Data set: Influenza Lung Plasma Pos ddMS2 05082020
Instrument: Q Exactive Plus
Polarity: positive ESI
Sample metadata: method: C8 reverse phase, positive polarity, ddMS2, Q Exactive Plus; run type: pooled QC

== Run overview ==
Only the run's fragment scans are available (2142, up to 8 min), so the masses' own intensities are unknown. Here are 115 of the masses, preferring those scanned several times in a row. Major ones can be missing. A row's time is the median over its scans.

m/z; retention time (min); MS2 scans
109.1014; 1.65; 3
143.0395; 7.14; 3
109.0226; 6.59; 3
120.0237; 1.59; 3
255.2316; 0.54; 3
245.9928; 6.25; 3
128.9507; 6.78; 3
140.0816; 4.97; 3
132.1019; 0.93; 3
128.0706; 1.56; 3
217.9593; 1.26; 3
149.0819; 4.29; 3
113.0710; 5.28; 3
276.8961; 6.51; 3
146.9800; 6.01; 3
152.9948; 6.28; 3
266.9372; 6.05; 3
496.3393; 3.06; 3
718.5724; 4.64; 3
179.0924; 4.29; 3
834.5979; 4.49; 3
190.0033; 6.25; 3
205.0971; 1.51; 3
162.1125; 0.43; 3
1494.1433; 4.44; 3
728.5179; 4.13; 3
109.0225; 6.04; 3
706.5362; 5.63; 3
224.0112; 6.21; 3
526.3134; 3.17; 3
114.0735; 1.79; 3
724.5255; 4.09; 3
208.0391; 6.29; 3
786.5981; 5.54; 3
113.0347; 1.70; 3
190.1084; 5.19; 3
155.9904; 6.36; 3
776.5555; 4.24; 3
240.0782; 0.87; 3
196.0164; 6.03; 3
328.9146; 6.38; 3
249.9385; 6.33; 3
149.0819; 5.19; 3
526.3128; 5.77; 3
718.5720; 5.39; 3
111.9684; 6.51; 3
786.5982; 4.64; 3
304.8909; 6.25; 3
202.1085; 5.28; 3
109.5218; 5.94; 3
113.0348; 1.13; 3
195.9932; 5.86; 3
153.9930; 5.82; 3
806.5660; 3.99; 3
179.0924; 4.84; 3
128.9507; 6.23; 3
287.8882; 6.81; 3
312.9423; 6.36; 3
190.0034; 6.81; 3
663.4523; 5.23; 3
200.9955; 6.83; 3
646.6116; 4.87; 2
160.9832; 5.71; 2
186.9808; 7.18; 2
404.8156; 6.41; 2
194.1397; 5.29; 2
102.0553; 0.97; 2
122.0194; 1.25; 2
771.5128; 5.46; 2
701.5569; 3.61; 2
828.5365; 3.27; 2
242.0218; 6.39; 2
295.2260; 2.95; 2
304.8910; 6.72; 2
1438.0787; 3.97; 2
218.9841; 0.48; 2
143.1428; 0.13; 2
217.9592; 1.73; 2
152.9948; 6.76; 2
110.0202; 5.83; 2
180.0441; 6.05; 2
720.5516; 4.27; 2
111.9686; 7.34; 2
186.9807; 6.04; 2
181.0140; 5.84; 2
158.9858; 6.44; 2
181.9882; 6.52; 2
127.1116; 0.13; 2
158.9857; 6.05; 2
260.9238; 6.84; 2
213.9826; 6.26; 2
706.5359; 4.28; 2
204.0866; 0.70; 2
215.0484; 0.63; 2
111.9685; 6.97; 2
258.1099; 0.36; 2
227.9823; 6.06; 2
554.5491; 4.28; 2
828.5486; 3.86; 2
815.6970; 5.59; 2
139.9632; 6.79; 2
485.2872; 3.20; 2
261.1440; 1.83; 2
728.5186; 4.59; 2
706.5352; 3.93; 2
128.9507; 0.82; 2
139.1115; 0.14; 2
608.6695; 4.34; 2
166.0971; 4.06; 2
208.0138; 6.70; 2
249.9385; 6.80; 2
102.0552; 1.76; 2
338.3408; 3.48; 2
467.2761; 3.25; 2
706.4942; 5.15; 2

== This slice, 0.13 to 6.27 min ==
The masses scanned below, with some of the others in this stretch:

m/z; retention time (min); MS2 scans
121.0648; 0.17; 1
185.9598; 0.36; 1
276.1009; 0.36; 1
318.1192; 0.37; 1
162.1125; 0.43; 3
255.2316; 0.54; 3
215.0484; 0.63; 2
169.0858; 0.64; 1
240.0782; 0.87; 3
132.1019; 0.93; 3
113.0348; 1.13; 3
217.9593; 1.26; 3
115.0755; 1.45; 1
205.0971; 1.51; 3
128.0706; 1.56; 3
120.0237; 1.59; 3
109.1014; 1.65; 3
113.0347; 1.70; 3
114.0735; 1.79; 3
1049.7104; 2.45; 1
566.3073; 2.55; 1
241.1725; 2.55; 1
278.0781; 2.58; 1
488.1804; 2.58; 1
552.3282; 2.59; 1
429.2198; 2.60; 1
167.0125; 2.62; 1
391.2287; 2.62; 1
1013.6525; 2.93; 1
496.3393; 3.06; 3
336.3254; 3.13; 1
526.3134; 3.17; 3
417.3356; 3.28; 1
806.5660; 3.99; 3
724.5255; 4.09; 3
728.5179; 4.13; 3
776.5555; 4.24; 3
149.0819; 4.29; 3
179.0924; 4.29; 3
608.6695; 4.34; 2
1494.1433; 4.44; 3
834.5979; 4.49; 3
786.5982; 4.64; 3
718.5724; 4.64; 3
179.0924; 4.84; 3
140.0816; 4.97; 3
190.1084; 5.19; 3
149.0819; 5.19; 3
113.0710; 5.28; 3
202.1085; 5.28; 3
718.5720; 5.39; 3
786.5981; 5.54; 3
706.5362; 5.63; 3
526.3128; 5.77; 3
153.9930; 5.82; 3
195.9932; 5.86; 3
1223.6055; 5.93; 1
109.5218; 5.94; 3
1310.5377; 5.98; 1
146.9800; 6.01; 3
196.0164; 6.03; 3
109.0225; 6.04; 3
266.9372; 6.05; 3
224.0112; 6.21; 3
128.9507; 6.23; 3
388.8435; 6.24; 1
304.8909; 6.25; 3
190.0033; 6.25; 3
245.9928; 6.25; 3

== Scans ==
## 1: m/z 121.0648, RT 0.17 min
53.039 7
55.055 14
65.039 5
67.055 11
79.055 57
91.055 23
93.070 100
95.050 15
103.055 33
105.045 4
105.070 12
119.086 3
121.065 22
Ion formula C8H9O+; adduct and structure open. (p = 1.00).
Peaks:
  121.065 = C8H9O+ (precursor)
  103.055 = C8H7+ (H2O lost)
  95.050 = C6H7O+ (C2H2 lost)
  93.070 = C7H9+ (CO lost)
  91.055 = C7H7+ (CH2O lost)
  79.055 = C6H7+ (C2H2O lost)
  67.055 = C5H7+ (C3H2O lost)
  65.039 = C5H5+ (C3H4O lost)
  55.055 = C4H7+ (C4H2O lost)
  53.039 = C4H5+ (C4H4O lost)

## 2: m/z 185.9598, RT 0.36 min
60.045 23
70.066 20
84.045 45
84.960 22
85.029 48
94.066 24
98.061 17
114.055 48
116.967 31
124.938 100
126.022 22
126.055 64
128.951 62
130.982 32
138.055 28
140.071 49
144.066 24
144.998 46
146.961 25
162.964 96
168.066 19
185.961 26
Likely inorganic or metal-containing ion. This scan alone may not settle the call. (p = 0.78)

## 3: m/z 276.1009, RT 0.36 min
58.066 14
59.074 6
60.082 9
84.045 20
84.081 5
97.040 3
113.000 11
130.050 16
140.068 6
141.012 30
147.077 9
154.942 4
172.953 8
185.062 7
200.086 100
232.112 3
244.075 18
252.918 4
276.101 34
Tentative formulas, best first: C10H18N3O4S+ 0.56. Top candidate: [M+H]+ of C10H17N3O4S. If C10H18N3O4S+: fragment formulas: 244.075 C9H14N3O3S+, 200.086 C8H14N3OS+, 147.077 C5H11N2O3+, 141.012 C5H5N2OS+, 130.050 C5H8NO3+, 84.081 C5H10N+, 84.045 C4H6NO+, 60.082 C3H10N+. Losses from the precursor: CH4O to 244.075.

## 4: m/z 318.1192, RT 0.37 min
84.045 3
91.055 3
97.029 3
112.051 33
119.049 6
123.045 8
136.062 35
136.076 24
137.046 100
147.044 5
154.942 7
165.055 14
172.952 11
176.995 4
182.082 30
Tentative formulas, best first: C14H16N5O4+ 0.32. Fragments with one fitting formula: 123.045 C7H7O2+, 112.051 C4H6N3O+.

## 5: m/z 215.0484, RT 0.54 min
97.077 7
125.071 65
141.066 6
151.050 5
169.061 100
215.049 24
Best ion formula, uncertain: C8H11N2O3S+. (p = 0.80).
Peaks:
  215.049 = C8H11N2O3S+ (precursor)
  169.061 = C7H9N2O3+ (CH2S lost)
  151.050 = C7H7N2O2+ (CH4OS lost)
  141.066 = C6H9N2O2+ (C2H2OS lost)
  125.071 = C6H9N2O+ (C2H2O2S lost)
  97.077 = C5H9N2+

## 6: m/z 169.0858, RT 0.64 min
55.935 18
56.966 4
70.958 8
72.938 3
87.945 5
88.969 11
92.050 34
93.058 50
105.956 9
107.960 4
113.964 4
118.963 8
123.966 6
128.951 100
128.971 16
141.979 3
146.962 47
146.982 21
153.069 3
Best ion formula, uncertain: C9H13O3+. This spectrum alone may not be enough to confirm it. Much of the strong signal is not assigned to this ion.

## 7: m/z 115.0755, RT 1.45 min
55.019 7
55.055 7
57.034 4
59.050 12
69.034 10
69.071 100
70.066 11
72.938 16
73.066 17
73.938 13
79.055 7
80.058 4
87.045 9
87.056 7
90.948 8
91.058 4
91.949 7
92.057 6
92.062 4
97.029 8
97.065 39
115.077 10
Losses from the precursor: H2O to 97.065, C2H2O to 73.066, CH2O2 to 69.071. Fragments with one fitting formula: 97.065 C6H9O+, 87.056 C3H7N2O+, 87.045 C4H7O2+, 73.066 C4H9O+, 70.066 C4H8N+, 69.071 C5H9+, 69.034 C4H5O+, 59.050 C3H7O+, 55.055 C4H7+, 55.019 C3H3O+.

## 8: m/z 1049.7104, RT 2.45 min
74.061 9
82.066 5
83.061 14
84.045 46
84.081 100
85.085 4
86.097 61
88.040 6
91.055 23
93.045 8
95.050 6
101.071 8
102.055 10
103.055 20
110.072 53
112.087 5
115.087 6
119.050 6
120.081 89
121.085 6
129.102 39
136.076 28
Fragments with one fitting formula: 120.081 C8H10N+, 115.087 C5H11N2O+, 110.072 C5H8N3+, 103.055 C8H7+, 102.055 C4H8NO2+, 101.071 C4H9N2O+, 95.050 C6H7O+, 93.045 C5H5N2+, 91.055 C7H7+, 88.040 C3H6NO2+, 86.097 C5H12N+, 84.081 C5H10N+, 84.045 C4H6NO+, 83.061 C4H7N2+, 82.066 C5H8N+, 74.061 C3H8NO+. Possible markers: 120.081 (phenylalanine immonium), 110.072 (histidine immonium), 91.055 (benzyl or tropylium).

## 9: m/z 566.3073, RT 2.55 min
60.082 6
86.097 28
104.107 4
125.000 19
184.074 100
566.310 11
Best ion formula, uncertain: C24H50NNaO10P+. This ion alone may not settle the call. (p = 0.76).
Peaks:
  566.310 = C24H50NNaO10P+ (precursor)
  104.107 = C5H14NO+
  86.097 = C5H12N+
  60.082 = C3H10N+

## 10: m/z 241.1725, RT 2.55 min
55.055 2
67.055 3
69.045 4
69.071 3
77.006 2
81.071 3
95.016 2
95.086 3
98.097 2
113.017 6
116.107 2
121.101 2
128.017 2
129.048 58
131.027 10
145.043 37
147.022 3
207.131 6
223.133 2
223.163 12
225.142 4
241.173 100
Losses from the precursor: H2O to 223.163. Fragments with one fitting formula: 81.071 C6H9+, 69.045 C3H5N2+.

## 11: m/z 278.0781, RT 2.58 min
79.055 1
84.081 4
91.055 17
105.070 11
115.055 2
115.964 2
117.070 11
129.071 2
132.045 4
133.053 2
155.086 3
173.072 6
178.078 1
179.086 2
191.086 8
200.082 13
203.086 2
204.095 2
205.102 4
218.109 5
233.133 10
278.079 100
Best ion formula, uncertain: C15H13NNaO3+. This ion alone may not settle the call. (p = 0.90).
Peaks:
  278.079 = C15H13NNaO3+ (precursor)
  191.086 = C15H11+ (H2NNaO3 lost)
  179.086 = C14H11+ (CH2NNaO3 lost)
  155.086 = C12H11+
  132.045 = C8H6NO+
  129.071 = C10H9+
  117.070 = C9H9+
  115.055 = C9H7+
  105.070 = C8H9+
  91.055 = C7H7+
  79.055 = C6H7+

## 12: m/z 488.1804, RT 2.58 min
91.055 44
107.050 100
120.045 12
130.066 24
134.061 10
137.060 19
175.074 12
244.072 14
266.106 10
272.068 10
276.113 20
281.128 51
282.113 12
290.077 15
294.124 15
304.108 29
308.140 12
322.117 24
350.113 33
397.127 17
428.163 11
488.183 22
Ion C27H26N3O6+, likely [M+H]+ of C27H25N3O6; structure open. (p = 0.72).
Peaks:
  488.183 = C27H26N3O6+ (precursor)
  428.163 = C25H22N3O4+ (C2H4O2 lost)
  397.127 = C20H19N3O6+•
  350.113 = C19H16N3O4+
  322.117 = C15H18N2O6+•
  308.140 = C18H18N3O2+
  304.108 = C18H14N3O2+
  294.124 = C17H16N3O2+
  290.077 = C13H12N3O5+
  282.113 = C17H16NO3+
  281.128 = C14H19NO5+•
  276.113 = C17H14N3O+
  272.068 = C13H10N3O4+
  266.106 = C16H14N2O2+•
  244.072 = C12H10N3O3+
  175.074 = C9H9N3O+•
  137.060 = C8H9O2+
  134.061 = C8H8NO+
  130.066 = C9H8N+
  120.045 = C7H6NO+
  107.050 = C7H7O+
  91.055 = C7H7+

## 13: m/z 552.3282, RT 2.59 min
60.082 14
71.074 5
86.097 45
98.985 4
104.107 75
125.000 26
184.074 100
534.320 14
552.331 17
A weak lead: LPC 18:2;O2, C26H50NO9P, [M+H]+. (p = 0.90).
Peaks:
  552.331 = C26H51NO9P+ (precursor)
  534.320 = C26H49NO8P+ (H2O lost)
  184.074 = C5H15NO4P+
  125.000 = C2H6O4P+
  104.107 = C5H14NO+
  86.097 = C5H12N+
  60.082 = C3H10N+

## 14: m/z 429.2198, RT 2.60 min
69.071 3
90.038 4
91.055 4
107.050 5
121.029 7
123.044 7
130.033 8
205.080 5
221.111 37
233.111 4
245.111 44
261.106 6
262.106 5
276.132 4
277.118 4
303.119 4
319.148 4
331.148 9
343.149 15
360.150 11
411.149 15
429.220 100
Fragments with one fitting formula: 107.050 C7H7O+, 91.055 C7H7+, 69.071 C5H9+.

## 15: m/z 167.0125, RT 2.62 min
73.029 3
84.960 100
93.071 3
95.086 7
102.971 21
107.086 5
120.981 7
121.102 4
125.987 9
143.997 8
Likely inorganic or metal-containing ion. (p = 0.80)

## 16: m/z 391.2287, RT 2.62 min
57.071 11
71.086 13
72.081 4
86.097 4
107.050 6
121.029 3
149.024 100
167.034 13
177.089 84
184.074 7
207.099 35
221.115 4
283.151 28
Likely Hexa(methoxymethyl)melamine, COCN(COC)c1nc(N(COC)COC)nc(N(COC)COC)n1 (C15H30N6O6, [M+H]+). (p = 0.76).
Candidates for C15H30N6O6 [M+H]+, with the chance of each:
  0.76 Hexa(methoxymethyl)melamine, COCN(COC)c1nc(N(COC)COC)nc(N(COC)COC)n1
  0.24 something else
Peaks:
  167.034 = C8H7O4+
  149.024 = C8H5O3+
  107.050 = C7H7O+
  71.086 = C5H11+
  57.071 = C4H9+

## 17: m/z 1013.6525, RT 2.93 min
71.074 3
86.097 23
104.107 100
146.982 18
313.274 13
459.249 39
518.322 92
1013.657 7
Ion formula C48H100N2NaO14P2+; adduct and structure open. (p = 0.99).
Peaks:
  1013.657 = C48H100N2NaO14P2+ (precursor)
  313.274 = C19H37O3+
  146.982 = C2H5NaO4P+
  104.107 = C5H14NO+
  86.097 = C5H12N+

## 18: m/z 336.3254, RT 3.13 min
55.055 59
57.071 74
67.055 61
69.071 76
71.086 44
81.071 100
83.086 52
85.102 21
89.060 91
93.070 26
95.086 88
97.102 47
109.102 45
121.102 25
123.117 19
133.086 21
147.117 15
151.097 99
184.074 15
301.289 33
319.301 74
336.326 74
Ion formula C22H42NO+; adduct and structure open. This ion alone may not settle the call. (p = 0.93).
Peaks:
  336.326 = C22H42NO+ (precursor)
  319.301 = C22H39O+ (NH3 lost)
  301.289 = C22H37+ (H2O + NH3 lost)
  147.117 = C11H15+
  123.117 = C9H15+
  121.102 = C9H13+
  109.102 = C8H13+
  97.102 = C7H13+
  95.086 = C7H11+
  93.070 = C7H9+
  85.102 = C6H13+
  83.086 = C6H11+
  81.071 = C6H9+
  71.086 = C5H11+
  69.071 = C5H9+
  67.055 = C5H7+
  57.071 = C4H9+
  55.055 = C4H7+

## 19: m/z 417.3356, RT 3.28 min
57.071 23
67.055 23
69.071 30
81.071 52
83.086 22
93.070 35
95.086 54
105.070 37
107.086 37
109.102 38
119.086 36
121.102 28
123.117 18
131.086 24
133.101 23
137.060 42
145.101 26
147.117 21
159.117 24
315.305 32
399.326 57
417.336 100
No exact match. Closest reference: 7alpha-Hydroxycholesterol, CC(C)CCCC(C)C1CCC2C3C(O)C=C4CC(O)CCC4(C)C3CCC12C ([M+H-H2O]+ 385.3465), shifted by +31.9898 (+O2). That gives C27H45O3+. Most simply two more oxygens, position undetermined. The scaffold is a hypothesis.
Peaks:
  417.336 = C27H45O3+ (precursor)
  399.326 = C27H43O2+ (H2O lost)
  159.117 = C12H15+
  147.117 = C11H15+
  145.101 = C11H13+
  137.060 = C8H9O2+
  133.101 = C10H13+
  131.086 = C10H11+
  123.117 = C9H15+
  121.102 = C9H13+
  119.086 = C9H11+
  109.102 = C8H13+
  107.086 = C8H11+
  105.070 = C8H9+
  95.086 = C7H11+
  93.070 = C7H9+
  83.086 = C6H11+
  81.071 = C6H9+
  69.071 = C5H9+
  67.055 = C5H7+
  57.071 = C4H9+

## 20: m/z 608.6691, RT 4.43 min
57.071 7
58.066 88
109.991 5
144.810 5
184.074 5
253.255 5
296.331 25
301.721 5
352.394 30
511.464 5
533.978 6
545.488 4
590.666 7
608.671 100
Ion formula C41H86NO+; adduct and structure open. (p = 0.96).
Peaks:
  608.671 = C41H86NO+ (precursor)
  352.394 = C24H50N+
  296.331 = C20H42N+
  58.066 = C3H8N+
  57.071 = C4H9+

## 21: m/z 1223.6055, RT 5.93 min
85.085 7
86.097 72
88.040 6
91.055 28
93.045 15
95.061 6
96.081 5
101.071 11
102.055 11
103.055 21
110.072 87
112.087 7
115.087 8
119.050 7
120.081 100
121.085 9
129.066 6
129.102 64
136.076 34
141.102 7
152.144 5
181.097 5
Fragments with one fitting formula: 129.066 C5H9N2O2+, 120.081 C8H10N+, 115.087 C5H11N2O+, 112.087 C5H10N3+, 110.072 C5H8N3+, 103.055 C8H7+, 102.055 C4H8NO2+, 101.071 C4H9N2O+, 96.081 C6H10N+, 95.061 C5H7N2+, 93.045 C5H5N2+, 91.055 C7H7+, 88.040 C3H6NO2+, 86.097 C5H12N+. Possible markers: 120.081 (phenylalanine immonium), 110.072 (histidine immonium), 91.055 (benzyl or tropylium).

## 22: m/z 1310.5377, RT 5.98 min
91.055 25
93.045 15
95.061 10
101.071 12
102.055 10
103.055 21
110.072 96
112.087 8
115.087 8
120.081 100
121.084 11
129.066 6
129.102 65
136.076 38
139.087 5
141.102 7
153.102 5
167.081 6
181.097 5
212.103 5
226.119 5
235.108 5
Fragments with one fitting formula: 129.066 C5H9N2O2+, 120.081 C8H10N+, 115.087 C5H11N2O+, 112.087 C5H10N3+, 110.072 C5H8N3+, 103.055 C8H7+, 102.055 C4H8NO2+, 101.071 C4H9N2O+, 95.061 C5H7N2+, 93.045 C5H5N2+, 91.055 C7H7+. Possible markers: 120.081 (phenylalanine immonium), 110.072 (histidine immonium), 91.055 (benzyl or tropylium).

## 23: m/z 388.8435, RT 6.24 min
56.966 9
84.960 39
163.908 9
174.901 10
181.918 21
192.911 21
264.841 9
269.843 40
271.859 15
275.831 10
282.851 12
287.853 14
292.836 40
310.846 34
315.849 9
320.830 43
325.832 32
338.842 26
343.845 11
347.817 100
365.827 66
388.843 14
Likely inorganic or metal-containing ion. (p = 0.80)

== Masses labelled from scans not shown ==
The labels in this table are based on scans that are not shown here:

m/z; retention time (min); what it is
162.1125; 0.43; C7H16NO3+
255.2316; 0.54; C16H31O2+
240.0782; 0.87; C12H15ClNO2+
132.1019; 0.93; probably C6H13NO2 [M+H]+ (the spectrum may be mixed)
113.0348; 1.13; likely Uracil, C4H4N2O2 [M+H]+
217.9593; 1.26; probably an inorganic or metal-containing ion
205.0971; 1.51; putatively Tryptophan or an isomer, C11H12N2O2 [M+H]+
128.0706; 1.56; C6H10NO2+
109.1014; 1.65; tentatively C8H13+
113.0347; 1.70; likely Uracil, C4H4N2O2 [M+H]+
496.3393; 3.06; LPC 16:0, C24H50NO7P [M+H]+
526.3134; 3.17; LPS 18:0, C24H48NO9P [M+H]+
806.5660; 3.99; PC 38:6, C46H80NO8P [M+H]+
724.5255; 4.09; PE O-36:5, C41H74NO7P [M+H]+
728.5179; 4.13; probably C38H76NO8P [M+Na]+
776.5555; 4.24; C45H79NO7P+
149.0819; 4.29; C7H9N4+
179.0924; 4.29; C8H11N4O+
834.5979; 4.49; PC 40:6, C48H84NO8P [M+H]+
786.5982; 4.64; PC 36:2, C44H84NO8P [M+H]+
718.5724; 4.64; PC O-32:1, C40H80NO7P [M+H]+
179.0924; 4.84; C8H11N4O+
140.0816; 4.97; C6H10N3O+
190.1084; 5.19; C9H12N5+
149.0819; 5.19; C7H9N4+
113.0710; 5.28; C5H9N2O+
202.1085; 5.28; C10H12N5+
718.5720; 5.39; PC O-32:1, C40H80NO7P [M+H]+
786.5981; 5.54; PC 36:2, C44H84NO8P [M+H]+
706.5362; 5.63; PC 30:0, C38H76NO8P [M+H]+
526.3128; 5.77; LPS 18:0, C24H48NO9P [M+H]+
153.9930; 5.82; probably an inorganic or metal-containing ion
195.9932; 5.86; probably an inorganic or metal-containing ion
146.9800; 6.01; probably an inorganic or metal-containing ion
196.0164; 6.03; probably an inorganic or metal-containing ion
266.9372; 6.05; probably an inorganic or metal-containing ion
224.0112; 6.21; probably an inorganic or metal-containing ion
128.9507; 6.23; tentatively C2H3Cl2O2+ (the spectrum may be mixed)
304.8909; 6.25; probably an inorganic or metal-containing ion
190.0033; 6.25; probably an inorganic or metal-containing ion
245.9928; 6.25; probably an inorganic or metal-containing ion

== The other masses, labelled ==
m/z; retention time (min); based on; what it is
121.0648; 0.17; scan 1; C8H9O+
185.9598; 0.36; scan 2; probably an inorganic or metal-containing ion
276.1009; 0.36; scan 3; unlabelled
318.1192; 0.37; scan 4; unlabelled
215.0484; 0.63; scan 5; tentatively C8H11N2O3S+
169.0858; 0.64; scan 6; tentatively C9H13O3+ (the spectrum may be mixed)
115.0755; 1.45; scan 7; unlabelled
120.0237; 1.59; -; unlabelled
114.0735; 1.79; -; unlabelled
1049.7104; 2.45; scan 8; unlabelled
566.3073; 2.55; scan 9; tentatively C24H50NNaO10P+
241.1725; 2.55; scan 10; unlabelled
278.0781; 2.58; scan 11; tentatively C15H13NNaO3+
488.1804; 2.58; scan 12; probably C27H25N3O6 [M+H]+
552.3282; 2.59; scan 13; tentatively LPC 18:2;O2, C26H50NO9P [M+H]+
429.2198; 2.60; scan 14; unlabelled
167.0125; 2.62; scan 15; probably an inorganic or metal-containing ion
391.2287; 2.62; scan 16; likely Hexa(methoxymethyl)melamine, C15H30N6O6 [M+H]+, usually a lab contaminant
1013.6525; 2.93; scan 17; C48H100N2NaO14P2+
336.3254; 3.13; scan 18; probably C22H42NO+
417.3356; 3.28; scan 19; C27H45O3+
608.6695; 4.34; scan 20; C41H86NO+
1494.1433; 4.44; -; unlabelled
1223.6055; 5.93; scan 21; unlabelled
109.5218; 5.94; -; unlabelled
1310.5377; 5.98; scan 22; unlabelled
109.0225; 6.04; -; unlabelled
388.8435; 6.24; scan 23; probably an inorganic or metal-containing ion